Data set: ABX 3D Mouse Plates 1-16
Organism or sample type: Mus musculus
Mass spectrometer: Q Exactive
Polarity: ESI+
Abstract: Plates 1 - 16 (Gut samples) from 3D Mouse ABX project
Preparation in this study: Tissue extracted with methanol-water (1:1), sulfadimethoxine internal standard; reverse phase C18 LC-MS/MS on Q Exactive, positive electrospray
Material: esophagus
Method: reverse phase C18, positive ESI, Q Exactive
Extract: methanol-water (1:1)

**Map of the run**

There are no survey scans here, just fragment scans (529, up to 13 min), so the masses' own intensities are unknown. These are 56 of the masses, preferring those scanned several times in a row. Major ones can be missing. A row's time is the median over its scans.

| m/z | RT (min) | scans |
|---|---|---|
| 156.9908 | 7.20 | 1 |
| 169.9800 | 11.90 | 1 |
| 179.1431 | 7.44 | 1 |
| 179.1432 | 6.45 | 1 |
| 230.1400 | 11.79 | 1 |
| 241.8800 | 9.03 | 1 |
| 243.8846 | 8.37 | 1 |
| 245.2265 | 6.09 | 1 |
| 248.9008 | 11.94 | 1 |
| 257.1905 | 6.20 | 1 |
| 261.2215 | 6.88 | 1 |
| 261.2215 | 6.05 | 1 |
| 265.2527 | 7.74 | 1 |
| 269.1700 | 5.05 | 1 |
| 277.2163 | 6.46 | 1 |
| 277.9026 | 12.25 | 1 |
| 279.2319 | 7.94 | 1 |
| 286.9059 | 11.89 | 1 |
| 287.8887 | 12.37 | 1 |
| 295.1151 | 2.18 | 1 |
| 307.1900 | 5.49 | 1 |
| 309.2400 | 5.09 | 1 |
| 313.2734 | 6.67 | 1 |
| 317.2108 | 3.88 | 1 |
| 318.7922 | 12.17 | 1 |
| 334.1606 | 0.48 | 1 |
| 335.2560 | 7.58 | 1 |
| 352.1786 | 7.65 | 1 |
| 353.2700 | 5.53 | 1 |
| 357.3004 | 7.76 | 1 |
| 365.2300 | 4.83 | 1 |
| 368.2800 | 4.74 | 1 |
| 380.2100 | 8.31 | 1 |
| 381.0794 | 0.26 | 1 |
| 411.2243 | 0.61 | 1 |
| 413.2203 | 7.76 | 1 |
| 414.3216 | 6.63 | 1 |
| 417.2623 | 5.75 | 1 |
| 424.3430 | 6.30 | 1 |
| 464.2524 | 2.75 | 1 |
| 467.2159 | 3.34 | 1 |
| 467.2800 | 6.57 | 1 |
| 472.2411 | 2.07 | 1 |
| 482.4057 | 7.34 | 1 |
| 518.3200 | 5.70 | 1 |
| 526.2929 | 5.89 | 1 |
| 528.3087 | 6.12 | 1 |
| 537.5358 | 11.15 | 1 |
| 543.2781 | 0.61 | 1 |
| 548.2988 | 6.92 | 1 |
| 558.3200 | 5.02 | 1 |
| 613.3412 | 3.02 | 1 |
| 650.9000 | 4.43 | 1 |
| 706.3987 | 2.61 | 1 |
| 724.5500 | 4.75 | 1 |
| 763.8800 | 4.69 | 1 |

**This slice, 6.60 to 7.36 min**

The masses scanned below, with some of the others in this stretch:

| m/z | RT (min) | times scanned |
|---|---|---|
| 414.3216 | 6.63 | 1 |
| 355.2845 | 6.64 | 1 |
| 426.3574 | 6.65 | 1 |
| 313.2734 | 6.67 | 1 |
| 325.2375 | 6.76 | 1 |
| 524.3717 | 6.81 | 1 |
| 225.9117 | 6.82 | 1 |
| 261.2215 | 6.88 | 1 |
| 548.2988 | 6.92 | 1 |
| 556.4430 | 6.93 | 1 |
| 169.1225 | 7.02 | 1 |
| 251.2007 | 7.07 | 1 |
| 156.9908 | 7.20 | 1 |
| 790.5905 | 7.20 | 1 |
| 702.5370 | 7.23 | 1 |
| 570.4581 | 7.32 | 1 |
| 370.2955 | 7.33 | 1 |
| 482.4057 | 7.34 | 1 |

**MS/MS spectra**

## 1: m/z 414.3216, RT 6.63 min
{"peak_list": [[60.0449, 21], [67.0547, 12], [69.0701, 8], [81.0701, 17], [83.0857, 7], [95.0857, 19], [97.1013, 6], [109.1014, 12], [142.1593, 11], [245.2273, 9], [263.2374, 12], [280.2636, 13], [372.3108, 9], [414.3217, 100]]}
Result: The ion is C23H44NO5+. Confidence 0.99.
Peak formulas, by exact mass: 60.0449 C2H6NO+ | 67.0547 C5H7+ | 69.0701 C5H9+ | 81.0701 C6H9+ | 83.0857 C6H11+ | 95.0857 C7H11+ | 97.1013 C7H13+ | 109.1014 C8H13+ | 142.1593 C9H20N+ | 263.2374 C18H31O+ | 280.2636 C18H34NO+ | 372.3108 C21H42NO4+ | 414.3217 precursor

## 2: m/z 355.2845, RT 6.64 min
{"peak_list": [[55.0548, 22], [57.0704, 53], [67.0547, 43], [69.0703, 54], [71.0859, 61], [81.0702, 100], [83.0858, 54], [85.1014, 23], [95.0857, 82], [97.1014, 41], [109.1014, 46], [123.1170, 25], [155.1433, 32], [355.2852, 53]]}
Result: The ion is C21H39O4+. Confidence 1.00.
Peak formulas, by exact mass: 55.0548 C4H7+ | 57.0704 C4H9+ | 67.0547 C5H7+ | 69.0703 C5H9+ | 71.0859 C5H11+ | 81.0702 C6H9+ | 83.0858 C6H11+ | 85.1014 C6H13+ | 95.0857 C7H11+ | 97.1014 C7H13+ | 109.1014 C8H13+ | 123.1170 C9H15+ | 155.1433 C10H19O+ | 355.2852 precursor

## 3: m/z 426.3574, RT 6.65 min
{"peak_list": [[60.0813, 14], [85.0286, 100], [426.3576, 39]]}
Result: acylcarnitine; CAR 18:1; C25H47NO4; [M+H]+.
Peak formulas, by exact mass: 60.0813 C3H10N+ | 85.0286 C4H5O2+ | 426.3576 precursor

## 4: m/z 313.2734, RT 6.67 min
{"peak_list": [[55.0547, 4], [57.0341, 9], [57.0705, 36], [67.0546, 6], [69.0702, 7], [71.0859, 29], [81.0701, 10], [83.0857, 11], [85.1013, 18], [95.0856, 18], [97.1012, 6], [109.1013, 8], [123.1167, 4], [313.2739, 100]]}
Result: The ion is C19H37O3+. Confidence 1.00. Class: Glycerolipids.
Peak formulas, by exact mass: 55.0547 C4H7+ | 57.0341 C3H5O+ | 57.0705 C4H9+ | 67.0546 C5H7+ | 69.0702 C5H9+ | 71.0859 C5H11+ | 81.0701 C6H9+ | 83.0857 C6H11+ | 85.1013 C6H13+ | 95.0856 C7H11+ | 97.1012 C7H13+ | 109.1013 C8H13+ | 123.1167 C9H15+ | 313.2739 precursor

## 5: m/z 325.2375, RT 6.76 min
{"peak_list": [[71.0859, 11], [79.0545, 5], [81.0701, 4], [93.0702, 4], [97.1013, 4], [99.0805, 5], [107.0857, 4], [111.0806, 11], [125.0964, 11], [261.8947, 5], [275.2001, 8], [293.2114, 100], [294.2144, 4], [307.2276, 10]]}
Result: The ion is C19H33O4+. Confidence 1.00.
Peak formulas, by exact mass: 71.0859 C5H11+ | 79.0545 C6H7+ | 81.0701 C6H9+ | 93.0702 C7H9+ | 97.1013 C7H13+ | 99.0805 C6H11O+ | 107.0857 C8H11+ | 111.0806 C7H11O+ | 125.0964 C8H13O+ | 275.2001 C18H27O2+ | 293.2114 C18H29O3+ | 307.2276 C19H31O3+

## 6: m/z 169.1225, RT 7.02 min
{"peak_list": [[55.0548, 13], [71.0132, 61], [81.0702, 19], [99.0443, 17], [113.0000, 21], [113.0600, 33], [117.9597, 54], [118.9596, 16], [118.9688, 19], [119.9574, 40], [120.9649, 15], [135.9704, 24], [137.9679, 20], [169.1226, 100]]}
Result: Likely formula C10H16O2 ([M+H]+, ion C10H17O2+).

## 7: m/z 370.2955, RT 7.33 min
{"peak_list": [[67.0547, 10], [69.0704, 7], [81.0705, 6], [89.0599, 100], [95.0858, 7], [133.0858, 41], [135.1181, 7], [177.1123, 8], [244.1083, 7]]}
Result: Ion formula probably C21H40NO4+. Confidence 0.71.
Peak formulas, by exact mass: 67.0547 C5H7+ | 69.0704 C5H9+ | 81.0705 C6H9+ | 95.0858 C7H11+ | 135.1181 C10H15+

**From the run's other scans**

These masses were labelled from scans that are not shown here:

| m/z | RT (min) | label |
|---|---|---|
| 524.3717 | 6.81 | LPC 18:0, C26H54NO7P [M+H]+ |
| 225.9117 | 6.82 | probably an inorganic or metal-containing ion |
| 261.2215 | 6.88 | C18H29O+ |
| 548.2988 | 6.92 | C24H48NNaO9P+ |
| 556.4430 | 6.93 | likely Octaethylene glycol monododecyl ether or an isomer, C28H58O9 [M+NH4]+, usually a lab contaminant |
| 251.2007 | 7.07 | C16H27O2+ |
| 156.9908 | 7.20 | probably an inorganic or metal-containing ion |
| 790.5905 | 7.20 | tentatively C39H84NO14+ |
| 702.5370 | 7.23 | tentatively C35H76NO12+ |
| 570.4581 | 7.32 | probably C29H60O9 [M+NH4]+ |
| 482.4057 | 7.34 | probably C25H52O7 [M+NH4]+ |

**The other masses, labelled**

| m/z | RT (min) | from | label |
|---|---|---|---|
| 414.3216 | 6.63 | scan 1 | C23H44NO5+ |
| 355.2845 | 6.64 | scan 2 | C21H39O4+ |
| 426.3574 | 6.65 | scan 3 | CAR 18:1, C25H47NO4 [M+H]+ |
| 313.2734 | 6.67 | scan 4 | C19H37O3+ |
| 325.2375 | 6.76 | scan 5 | C19H33O4+ |
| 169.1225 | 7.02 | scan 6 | probably C10H16O2 [M+H]+ |
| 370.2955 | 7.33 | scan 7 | tentatively C21H40NO4+ |